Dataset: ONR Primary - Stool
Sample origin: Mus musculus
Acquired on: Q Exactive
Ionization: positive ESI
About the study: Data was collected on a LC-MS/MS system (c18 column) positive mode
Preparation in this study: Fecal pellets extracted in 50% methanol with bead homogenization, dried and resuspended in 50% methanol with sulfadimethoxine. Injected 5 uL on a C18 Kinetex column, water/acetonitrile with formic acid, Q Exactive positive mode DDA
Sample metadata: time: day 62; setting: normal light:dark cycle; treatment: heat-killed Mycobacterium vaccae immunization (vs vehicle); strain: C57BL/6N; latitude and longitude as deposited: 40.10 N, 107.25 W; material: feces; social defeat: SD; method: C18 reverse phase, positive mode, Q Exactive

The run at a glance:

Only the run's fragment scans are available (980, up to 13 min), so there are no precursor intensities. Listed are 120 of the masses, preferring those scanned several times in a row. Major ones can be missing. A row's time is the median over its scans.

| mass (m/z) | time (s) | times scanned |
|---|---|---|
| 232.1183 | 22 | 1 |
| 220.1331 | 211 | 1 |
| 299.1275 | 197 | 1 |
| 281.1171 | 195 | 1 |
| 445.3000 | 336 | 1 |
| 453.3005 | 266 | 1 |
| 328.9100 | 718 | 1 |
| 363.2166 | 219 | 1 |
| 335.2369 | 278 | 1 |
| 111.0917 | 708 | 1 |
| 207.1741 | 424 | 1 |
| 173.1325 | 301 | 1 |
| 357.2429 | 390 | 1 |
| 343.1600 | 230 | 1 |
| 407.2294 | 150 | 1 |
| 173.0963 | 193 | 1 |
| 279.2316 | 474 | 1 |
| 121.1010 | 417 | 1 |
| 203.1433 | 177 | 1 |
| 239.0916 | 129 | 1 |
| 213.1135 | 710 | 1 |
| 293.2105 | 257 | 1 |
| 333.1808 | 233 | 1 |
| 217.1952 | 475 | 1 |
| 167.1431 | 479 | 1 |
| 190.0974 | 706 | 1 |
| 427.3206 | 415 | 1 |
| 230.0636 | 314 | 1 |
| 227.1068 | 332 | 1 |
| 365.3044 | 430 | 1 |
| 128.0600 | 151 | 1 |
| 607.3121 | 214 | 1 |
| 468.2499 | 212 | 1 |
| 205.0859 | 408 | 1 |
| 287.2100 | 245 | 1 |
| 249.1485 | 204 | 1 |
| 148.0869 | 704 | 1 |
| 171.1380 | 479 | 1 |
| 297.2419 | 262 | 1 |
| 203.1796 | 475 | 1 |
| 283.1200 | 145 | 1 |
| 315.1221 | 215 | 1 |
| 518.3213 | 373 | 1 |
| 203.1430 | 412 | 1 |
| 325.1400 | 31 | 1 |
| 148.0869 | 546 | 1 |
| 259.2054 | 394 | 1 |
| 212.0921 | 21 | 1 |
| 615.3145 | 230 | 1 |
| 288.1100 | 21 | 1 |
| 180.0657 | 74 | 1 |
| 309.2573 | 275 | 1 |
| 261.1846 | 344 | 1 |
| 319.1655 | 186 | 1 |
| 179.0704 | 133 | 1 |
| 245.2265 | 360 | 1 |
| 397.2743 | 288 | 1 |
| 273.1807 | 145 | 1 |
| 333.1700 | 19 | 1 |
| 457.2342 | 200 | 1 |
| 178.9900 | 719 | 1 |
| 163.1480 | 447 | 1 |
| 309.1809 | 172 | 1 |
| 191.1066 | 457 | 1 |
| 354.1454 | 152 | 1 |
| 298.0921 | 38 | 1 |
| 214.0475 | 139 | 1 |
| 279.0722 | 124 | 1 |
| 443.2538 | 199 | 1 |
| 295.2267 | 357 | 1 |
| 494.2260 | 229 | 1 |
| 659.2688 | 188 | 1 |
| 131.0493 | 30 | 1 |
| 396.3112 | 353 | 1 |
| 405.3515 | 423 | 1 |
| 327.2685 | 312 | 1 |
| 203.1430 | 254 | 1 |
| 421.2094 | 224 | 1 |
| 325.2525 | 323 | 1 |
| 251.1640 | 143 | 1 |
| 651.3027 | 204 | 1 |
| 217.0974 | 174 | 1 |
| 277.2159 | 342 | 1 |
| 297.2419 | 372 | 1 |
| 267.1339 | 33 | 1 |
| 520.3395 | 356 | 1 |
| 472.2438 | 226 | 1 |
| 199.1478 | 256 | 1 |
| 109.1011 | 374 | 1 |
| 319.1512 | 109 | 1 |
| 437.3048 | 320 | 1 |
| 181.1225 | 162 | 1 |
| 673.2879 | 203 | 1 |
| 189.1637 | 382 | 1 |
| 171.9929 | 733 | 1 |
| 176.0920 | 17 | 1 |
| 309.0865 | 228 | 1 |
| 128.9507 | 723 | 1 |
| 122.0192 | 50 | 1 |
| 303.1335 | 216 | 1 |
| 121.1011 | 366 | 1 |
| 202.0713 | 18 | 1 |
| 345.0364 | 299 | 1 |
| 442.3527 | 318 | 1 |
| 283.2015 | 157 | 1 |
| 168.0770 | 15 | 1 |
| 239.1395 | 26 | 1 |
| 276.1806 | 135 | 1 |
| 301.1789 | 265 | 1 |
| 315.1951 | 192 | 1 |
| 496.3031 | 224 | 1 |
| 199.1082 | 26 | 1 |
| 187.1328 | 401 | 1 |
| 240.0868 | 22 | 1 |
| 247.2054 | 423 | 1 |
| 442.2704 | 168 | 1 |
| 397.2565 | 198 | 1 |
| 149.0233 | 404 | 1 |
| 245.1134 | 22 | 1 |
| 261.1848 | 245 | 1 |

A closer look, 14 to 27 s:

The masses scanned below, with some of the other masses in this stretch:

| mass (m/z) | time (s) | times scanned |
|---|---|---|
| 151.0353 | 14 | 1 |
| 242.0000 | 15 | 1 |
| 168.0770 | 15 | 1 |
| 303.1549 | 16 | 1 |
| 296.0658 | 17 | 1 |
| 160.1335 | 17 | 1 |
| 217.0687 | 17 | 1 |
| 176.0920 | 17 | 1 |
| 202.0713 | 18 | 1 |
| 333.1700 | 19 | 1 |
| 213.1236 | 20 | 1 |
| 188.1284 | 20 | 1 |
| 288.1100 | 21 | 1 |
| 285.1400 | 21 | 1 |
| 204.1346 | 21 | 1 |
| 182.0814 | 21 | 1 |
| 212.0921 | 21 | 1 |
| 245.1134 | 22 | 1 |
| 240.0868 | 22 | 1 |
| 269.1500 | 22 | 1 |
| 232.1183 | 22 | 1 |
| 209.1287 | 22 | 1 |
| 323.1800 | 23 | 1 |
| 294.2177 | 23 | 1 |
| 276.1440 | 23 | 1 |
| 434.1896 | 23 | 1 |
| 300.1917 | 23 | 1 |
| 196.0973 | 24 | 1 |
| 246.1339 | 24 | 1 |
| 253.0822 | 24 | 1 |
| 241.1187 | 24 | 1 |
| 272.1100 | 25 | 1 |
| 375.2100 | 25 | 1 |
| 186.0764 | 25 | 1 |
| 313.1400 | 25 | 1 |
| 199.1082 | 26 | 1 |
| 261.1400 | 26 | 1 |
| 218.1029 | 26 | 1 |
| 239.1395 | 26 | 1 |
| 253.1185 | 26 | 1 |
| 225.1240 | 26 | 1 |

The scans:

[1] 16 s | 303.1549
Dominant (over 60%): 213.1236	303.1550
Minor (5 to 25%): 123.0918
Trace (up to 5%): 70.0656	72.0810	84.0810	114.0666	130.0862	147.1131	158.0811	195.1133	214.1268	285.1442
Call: Best ion formula, uncertain: C13H23N2O6+. A better scan would help confirm this. Estimated probability 0.72.
Assigned peaks:
303.1550: C13H23N2O6+ precursor
285.1442: C13H21N2O5+ loss of H2O
213.1236: C10H17N2O3+ loss of C3H6O3
123.0918: C7H11N2+
84.0810: C5H10N+
Ranked candidates for C13H22N2O6 [M+H]+:
Palythinol, COC1=C(NC(C)CO)CC(O)(CO)CC1=NCC(=O)O: 10%
COC1=C(NCCO)CC(O)(CO)CC1=[N+](C)CC(=O)[O-]: 4%
something else: 86%

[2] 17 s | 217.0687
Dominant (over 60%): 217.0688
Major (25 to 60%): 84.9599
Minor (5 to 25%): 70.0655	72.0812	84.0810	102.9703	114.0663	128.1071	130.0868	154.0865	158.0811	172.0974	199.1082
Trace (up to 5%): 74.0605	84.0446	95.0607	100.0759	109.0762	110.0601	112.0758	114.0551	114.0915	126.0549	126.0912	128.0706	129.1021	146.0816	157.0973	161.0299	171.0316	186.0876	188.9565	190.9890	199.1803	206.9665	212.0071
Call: Fragments with one fitting formula: 114.0663 C4H8N3O+, 109.0762 C6H9N2+, 95.0607 C5H7N2+, 74.0605 C3H8NO+, 70.0655 C4H8N+. Often a marker: 70.0655 (proline immonium); isomers are possible.

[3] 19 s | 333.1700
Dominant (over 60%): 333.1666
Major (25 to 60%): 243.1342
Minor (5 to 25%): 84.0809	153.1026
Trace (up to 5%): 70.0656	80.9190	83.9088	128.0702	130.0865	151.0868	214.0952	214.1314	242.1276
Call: Fragments with one fitting formula: 153.1026 C8H13N2O+, 151.0868 C8H11N2O+, 130.0865 C6H12NO2+, 84.0809 C5H10N+, 70.0656 C4H8N+. Often a marker: 84.0809 (lysine or pipecolate immonium); isomers are possible.

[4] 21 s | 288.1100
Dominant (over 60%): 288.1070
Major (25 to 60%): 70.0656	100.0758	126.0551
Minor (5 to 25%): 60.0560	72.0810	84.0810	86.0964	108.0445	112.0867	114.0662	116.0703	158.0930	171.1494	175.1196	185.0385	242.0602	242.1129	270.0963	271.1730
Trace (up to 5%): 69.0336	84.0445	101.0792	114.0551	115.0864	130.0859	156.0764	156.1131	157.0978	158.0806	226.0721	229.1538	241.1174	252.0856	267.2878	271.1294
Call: Candidate ion formulas, none certain: C11H19N3O4P+, score 0.71. Top candidate: [M+H]+ of C11H18N3O4P. Assuming C11H19N3O4P+: assigned ions: 171.1494 C9H19N2O+, 156.1131 C7H14N3O+, 115.0864 C5H11N2O+, 114.0662 C4H8N3O+, 112.0867 C5H10N3+, 108.0445 C6H6NO+, 100.0758 C5H10NO+, 86.0964 C5H12N+, 84.0810 C5H10N+, 84.0445 C4H6NO+, 72.0810 C4H10N+, 70.0656 C4H8N+, 69.0336 C4H5O+.

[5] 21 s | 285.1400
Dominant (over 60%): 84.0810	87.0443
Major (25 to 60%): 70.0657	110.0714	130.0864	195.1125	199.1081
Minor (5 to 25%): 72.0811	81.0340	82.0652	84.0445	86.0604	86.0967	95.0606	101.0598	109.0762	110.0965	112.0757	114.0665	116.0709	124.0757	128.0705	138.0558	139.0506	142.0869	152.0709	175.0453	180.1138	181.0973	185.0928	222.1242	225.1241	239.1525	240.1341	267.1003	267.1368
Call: Fragments with one fitting formula: 152.0709 C8H10NO2+, 142.0869 C7H12NO2+, 139.0506 C6H7N2O2+, 138.0558 C7H8NO2+, 130.0864 C6H12NO2+, 116.0709 C5H10NO2+, 110.0965 C7H12N+, 110.0714 C5H8N3+, 109.0762 C6H9N2+, 95.0606 C5H7N2+, 86.0967 C5H12N+, 86.0604 C4H8NO+, 84.0810 C5H10N+, 84.0445 C4H6NO+, 82.0652 C5H8N+, 81.0340 C5H5O+, 72.0811 C4H10N+, 70.0657 C4H8N+. Often a marker: 110.0714 (histidine immonium), 84.0810 (lysine or pipecolate immonium), 70.0657 (proline immonium); isomers are possible.

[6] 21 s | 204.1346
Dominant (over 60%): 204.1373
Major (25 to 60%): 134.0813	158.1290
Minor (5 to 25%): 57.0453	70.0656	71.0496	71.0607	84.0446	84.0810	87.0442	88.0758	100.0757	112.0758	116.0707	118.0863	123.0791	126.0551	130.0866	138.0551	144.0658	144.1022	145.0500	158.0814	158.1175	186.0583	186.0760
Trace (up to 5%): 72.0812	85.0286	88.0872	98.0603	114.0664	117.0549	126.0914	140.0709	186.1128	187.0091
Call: Losses from the precursor: CH2O2 to 158.1290. Candidate ion formulas, none certain: C8H18N3O3+, score 0.83. Top candidate: [M+H]+ of C8H17N3O3. Assuming C8H18N3O3+: assigned product ions: 158.1290 C7H16N3O+, 158.0814 C7H12NO3+, 144.1022 C7H14NO2+, 144.0658 C6H10NO3+, 140.0709 C7H10NO2+, 134.0813 C5H12NO3+, 130.0866 C6H12NO2+, 126.0914 C7H12NO+, 126.0551 C6H8NO2+, 118.0863 C5H12NO2+, 117.0549 C5H9O3+, 116.0707 C5H10NO2+, 114.0664 C4H8N3O+, 112.0758 C6H10NO+, 100.0757 C5H10NO+, 98.0603 C5H8NO+, 88.0872 C3H10N3+, 88.0758 C4H10NO+, 87.0442 C4H7O2+, 85.0286 C4H5O2+, 84.0810 C5H10N+, 84.0446 C4H6NO+, 72.0812 C4H10N+, 71.0607 C3H7N2+, 71.0496 C4H7O+, 70.0656 C4H8N+, 57.0453 C2H5N2+.

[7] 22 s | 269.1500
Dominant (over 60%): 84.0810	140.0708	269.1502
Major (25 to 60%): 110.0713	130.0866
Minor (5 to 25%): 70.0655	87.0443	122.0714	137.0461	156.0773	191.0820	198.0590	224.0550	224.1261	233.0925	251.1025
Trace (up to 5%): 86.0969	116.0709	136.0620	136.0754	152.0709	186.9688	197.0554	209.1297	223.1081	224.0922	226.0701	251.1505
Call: Fragments with one fitting formula: 140.0708 C7H10NO2+, 130.0866 C6H12NO2+, 122.0714 C6H8N3+, 110.0713 C5H8N3+, 87.0443 C4H7O2+, 84.0810 C5H10N+, 70.0655 C4H8N+. Often a marker: 110.0713 (histidine immonium), 84.0810 (lysine or pipecolate immonium); isomers are possible.

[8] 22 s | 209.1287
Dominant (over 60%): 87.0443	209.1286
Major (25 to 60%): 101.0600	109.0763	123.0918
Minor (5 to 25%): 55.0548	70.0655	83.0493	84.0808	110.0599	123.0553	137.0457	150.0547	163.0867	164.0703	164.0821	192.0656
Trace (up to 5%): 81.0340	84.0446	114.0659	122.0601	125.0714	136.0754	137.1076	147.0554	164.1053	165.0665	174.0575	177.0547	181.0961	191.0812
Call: Best ion formula, uncertain: C11H17N2O2+. Estimated probability 0.78.
Assigned peaks:
209.1286: C11H17N2O2+ precursor
164.0703: C9H10NO2+ loss of C2H7N
163.0867: C9H11N2O+ loss of C2H6O
150.0547: C8H8NO2+ loss of C3H9N
123.0918: C7H11N2+ loss of C4H6O2
123.0553: C6H7N2O+ loss of C5H10O
110.0599: C6H8NO+ loss of C5H9NO
109.0763: C6H9N2+
101.0600: C5H9O2+
87.0443: C4H7O2+
84.0808: C5H10N+
83.0493: C5H7O+
70.0655: C4H8N+
55.0548: C4H7+

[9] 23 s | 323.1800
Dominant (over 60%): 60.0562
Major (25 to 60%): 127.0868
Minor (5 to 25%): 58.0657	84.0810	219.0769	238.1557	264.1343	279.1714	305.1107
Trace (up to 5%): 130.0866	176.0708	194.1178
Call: Fragments with one fitting formula: 127.0868 C6H11N2O+, 84.0810 C5H10N+, 58.0657 C3H8N+. Often a marker: 84.0810 (lysine or pipecolate immonium); isomers are possible.

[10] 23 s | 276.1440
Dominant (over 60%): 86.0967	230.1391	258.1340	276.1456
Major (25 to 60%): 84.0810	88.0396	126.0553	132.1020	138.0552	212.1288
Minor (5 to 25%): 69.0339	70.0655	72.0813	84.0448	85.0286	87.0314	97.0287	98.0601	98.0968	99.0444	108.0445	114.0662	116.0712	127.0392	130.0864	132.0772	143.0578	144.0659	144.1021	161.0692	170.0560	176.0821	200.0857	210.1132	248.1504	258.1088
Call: The ion is C12H22NO6+. Estimated probability 1.00.
Assigned peaks:
276.1456: C12H22NO6+ precursor
258.1340: C12H20NO5+ loss of H2O
258.1088: C12H18O6+•
248.1504: C11H22NO5+ loss of CO
230.1391: C11H20NO4+ loss of CH2O2
212.1288: C11H18NO3+ loss of CH2O2 + H2O
210.1132: C11H16NO3+
144.1021: C7H14NO2+
144.0659: C6H10NO3+
138.0552: C7H8NO2+
132.1020: C6H14NO2+
130.0864: C6H12NO2+
127.0392: C6H7O3+
126.0553: C6H8NO2+
116.0712: C5H10NO2+
108.0445: C6H6NO+
99.0444: C5H7O2+
98.0968: C6H12N+
98.0601: C5H8NO+
97.0287: C5H5O2+
88.0396: C3H6NO2+
86.0967: C5H12N+
85.0286: C4H5O2+
84.0810: C5H10N+
84.0448: C4H6NO+
72.0813: C4H10N+
70.0655: C4H8N+
69.0339: C4H5O+
Ranked candidates for C12H23NO7 [M+H-H2O]+:
CC(C)CC(NC(C=O)C(O)C(O)C(O)CO)C(=O)O: 24%
CC(C)CC(NCC(=O)C(O)C(O)C(O)CO)C(=O)O: 6%
something else: 70%

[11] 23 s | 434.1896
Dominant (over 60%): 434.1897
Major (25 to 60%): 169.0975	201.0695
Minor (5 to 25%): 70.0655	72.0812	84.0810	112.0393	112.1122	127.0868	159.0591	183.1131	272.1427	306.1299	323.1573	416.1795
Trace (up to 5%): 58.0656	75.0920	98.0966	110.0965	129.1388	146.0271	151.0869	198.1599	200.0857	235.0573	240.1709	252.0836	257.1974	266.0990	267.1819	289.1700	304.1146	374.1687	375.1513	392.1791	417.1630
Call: Ion C17H32N5O4S2+, likely [M+H]+ of C17H31N5O4S2; structure open. Estimated probability 0.87. Likely class: Carboxylic acids and derivatives.
Assigned peaks:
434.1897: C17H32N5O4S2+ precursor
417.1630: C17H29N4O4S2+ loss of NH3
416.1795: C17H30N5O3S2+ loss of H2O
392.1791: C15H30N5O3S2+ loss of C2H2O
375.1513: C15H27N4O3S2+ loss of C2H5NO
374.1687: C15H28N5O2S2+ loss of C2H4O2
323.1573: C12H27N4O2S2+
306.1299: C12H24N3O2S2+
304.1146: C12H22N3O2S2+
289.1700: C12H25N4O2S+
272.1427: C12H22N3O2S+
267.1819: C13H23N4O2+
266.0990: C9H20N3O2S2+
257.1974: C12H25N4O2+
240.1709: C12H22N3O2+
198.1599: C10H20N3O+
183.1131: C9H15N2O2+
169.0975: C8H13N2O2+
159.0591: C6H11N2OS+
151.0869: C8H11N2O+
146.0271: C5H8NO2S+
129.1388: C7H17N2+
127.0868: C6H11N2O+
112.1122: C7H14N+
112.0393: C5H6NO2+
110.0965: C7H12N+
98.0966: C6H12N+
84.0810: C5H10N+
75.0920: C3H11N2+
72.0812: C4H10N+
70.0655: C4H8N+
58.0656: C3H8N+

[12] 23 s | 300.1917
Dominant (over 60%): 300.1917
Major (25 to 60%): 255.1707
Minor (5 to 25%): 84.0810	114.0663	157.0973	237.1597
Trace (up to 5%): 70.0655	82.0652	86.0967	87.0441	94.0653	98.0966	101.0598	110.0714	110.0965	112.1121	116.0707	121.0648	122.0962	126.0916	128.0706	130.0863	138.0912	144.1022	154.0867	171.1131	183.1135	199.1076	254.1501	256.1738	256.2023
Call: Best ion formula, uncertain: C14H26N3O4+. A better scan would help confirm this. Estimated probability 0.70.
Assigned peaks:
300.1917: C14H26N3O4+ precursor
255.1707: C13H23N2O3+ loss of CH3NO
237.1597: C13H21N2O2+ loss of CH5NO2
171.1131: C8H15N2O2+
157.0973: C7H13N2O2+
144.1022: C7H14NO2+
130.0863: C6H12NO2+
126.0916: C7H12NO+
116.0707: C5H10NO2+
114.0663: C4H8N3O+
86.0967: C5H12N+
84.0810: C5H10N+
70.0655: C4H8N+

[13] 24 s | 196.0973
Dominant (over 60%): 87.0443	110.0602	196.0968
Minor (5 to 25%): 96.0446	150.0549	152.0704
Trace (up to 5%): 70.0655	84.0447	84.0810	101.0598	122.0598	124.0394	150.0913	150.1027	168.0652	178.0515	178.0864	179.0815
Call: The ion is C10H14NO3+. Estimated probability 0.99.
Assigned peaks:
196.0968: C10H14NO3+ precursor
152.0704: C8H10NO2+ loss of C2H4O
150.0913: C9H12NO+ loss of CH2O2
150.0549: C8H8NO2+ loss of C2H6O
124.0394: C6H6NO2+ loss of C4H8O
110.0602: C6H8NO+ loss of C4H6O2
101.0598: C5H9O2+ loss of C5H5NO
96.0446: C5H6NO+
87.0443: C4H7O2+
70.0655: C4H8N+

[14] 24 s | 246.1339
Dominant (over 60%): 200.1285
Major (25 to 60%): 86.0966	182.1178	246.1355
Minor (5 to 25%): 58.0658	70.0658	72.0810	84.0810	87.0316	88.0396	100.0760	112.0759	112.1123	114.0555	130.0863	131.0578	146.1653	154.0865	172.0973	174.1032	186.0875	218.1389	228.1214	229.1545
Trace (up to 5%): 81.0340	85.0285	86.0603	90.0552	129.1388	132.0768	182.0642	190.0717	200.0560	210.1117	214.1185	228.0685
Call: Ion C11H20NO5+, likely [M+H]+ of C11H19NO5; structure open. Estimated probability 0.91. Likely class: Carboxylic acids and derivatives.
Assigned peaks:
246.1355: C11H20NO5+ precursor
218.1389: C10H20NO4+ loss of CO
200.1285: C10H18NO3+ loss of CH2O2
182.1178: C10H16NO2+ loss of CH2O2 + H2O
172.0973: C8H14NO3+ loss of C3H6O2
154.0865: C8H12NO2+ loss of C3H8O3
130.0863: C6H12NO2+
114.0555: C5H8NO2+
112.1123: C7H14N+
112.0759: C6H10NO+
100.0760: C5H10NO+
90.0552: C3H8NO2+
88.0396: C3H6NO2+
86.0966: C5H12N+
86.0603: C4H8NO+
85.0285: C4H5O2+
84.0810: C5H10N+
81.0340: C5H5O+
72.0810: C4H10N+
70.0658: C4H8N+
58.0658: C3H8N+

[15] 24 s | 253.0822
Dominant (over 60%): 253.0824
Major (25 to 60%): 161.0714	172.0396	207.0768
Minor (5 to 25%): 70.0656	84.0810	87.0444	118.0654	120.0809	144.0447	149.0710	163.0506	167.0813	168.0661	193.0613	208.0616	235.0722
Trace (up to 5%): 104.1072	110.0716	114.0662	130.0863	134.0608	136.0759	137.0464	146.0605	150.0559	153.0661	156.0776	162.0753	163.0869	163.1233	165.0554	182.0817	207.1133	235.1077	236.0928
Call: Ion C11H13N2O5+, likely [M+H]+ of C11H12N2O5; structure open. Estimated probability 0.84.
Assigned peaks:
253.0824: C11H13N2O5+ precursor
235.0722: C11H11N2O4+ loss of H2O
208.0616: C10H10NO4+ loss of CH3NO
207.0768: C10H11N2O3+ loss of CH2O2
193.0613: C9H9N2O3+ loss of C2H4O2
172.0396: C10H6NO2+
168.0661: C8H10NO3+ loss of C3H3NO2
167.0813: C8H11N2O2+ loss of C3H2O3
163.0506: C8H7N2O2+ loss of C3H6O3
161.0714: C9H9N2O+ loss of C2H4O4
153.0661: C7H9N2O2+
150.0559: C8H8NO2+
149.0710: C8H9N2O+
144.0447: C9H6NO+
136.0759: C8H10NO+
134.0608: C8H8NO+
120.0809: C8H10N+
118.0654: C8H8N+
87.0444: C4H7O2+
84.0810: C5H10N+
70.0656: C4H8N+
Ranked candidates for C11H12N2O5 [M+H]+:
2-[(2-aminobenzoyl)amino]butanedioic acid, Nc1ccccc1C(=O)NC(CC(=O)O)C(=O)O: 10%
something else: 90%

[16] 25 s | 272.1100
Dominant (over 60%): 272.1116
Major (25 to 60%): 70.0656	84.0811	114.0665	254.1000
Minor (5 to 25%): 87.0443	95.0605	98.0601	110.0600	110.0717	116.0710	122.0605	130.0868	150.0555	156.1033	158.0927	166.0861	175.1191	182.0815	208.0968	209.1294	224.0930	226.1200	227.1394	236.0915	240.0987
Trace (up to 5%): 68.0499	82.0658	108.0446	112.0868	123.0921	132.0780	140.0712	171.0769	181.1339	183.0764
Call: Best ion formula, uncertain: C10H19NNaO6+. This ion alone may not settle the call. Estimated probability 0.90.
Assigned peaks:
272.1116: C10H19NNaO6+ precursor
254.1000: C10H17NNaO5+ loss of H2O
182.0815: C9H12NO3+
166.0861: C9H12NO2+
150.0555: C8H8NO2+
140.0712: C7H10NO2+
132.0780: C7H11NNa+
130.0868: C6H12NO2+
122.0605: C7H8NO+
116.0710: C5H10NO2+
110.0600: C6H8NO+
108.0446: C6H6NO+
98.0601: C5H8NO+
87.0443: C4H7O2+
84.0811: C5H10N+
82.0658: C5H8N+
70.0656: C4H8N+
68.0499: C4H6N+

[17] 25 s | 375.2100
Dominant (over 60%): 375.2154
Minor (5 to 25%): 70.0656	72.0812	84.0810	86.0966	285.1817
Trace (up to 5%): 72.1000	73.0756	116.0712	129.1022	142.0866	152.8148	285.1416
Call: Fragments with one fitting formula: 142.0866 C7H12NO2+, 116.0712 C5H10NO2+, 86.0966 C5H12N+, 84.0810 C5H10N+, 73.0756 C3H9N2+, 72.0812 C4H10N+, 70.0656 C4H8N+. Often a marker: 86.0966 (leucine or isoleucine immonium), 84.0810 (lysine or pipecolate immonium), 70.0656 (proline immonium); isomers are possible.

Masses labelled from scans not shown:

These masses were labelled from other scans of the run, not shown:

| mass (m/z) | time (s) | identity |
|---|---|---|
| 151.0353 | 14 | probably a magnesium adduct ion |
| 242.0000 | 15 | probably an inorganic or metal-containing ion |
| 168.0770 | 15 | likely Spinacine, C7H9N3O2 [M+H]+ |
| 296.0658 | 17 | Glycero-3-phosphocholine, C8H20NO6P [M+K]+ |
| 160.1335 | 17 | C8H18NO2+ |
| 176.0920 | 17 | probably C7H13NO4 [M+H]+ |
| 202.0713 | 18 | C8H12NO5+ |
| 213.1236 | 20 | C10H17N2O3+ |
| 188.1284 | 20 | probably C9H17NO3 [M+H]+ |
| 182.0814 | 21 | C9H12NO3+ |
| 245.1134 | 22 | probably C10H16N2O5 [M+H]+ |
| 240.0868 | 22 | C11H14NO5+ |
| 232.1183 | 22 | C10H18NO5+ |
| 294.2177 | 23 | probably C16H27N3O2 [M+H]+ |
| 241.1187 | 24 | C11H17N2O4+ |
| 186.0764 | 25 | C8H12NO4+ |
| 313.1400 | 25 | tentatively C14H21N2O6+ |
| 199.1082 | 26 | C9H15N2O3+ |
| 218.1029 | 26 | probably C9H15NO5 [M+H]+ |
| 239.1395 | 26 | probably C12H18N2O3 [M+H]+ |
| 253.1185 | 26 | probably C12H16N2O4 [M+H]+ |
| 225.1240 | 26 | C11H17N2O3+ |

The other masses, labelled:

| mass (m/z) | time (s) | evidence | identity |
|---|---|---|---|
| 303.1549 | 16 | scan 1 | tentatively C13H23N2O6+ |
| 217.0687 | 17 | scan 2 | unknown |
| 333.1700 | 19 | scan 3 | unknown |
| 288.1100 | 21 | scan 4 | unknown |
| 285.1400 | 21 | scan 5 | unknown |
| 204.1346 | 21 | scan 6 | unknown |
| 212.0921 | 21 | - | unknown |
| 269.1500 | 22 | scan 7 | unknown |
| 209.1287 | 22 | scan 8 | tentatively C11H17N2O2+ |
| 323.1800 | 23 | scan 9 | unknown |
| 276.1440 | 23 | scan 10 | C12H22NO6+ |
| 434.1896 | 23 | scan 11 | probably C17H31N5O4S2 [M+H]+ |
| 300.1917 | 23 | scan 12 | tentatively C14H26N3O4+ |
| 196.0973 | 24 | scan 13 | C10H14NO3+ |
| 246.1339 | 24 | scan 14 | probably C11H19NO5 [M+H]+ |
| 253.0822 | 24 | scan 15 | probably C11H12N2O5 [M+H]+ |
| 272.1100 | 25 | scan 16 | tentatively C10H19NNaO6+ |
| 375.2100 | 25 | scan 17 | unknown |
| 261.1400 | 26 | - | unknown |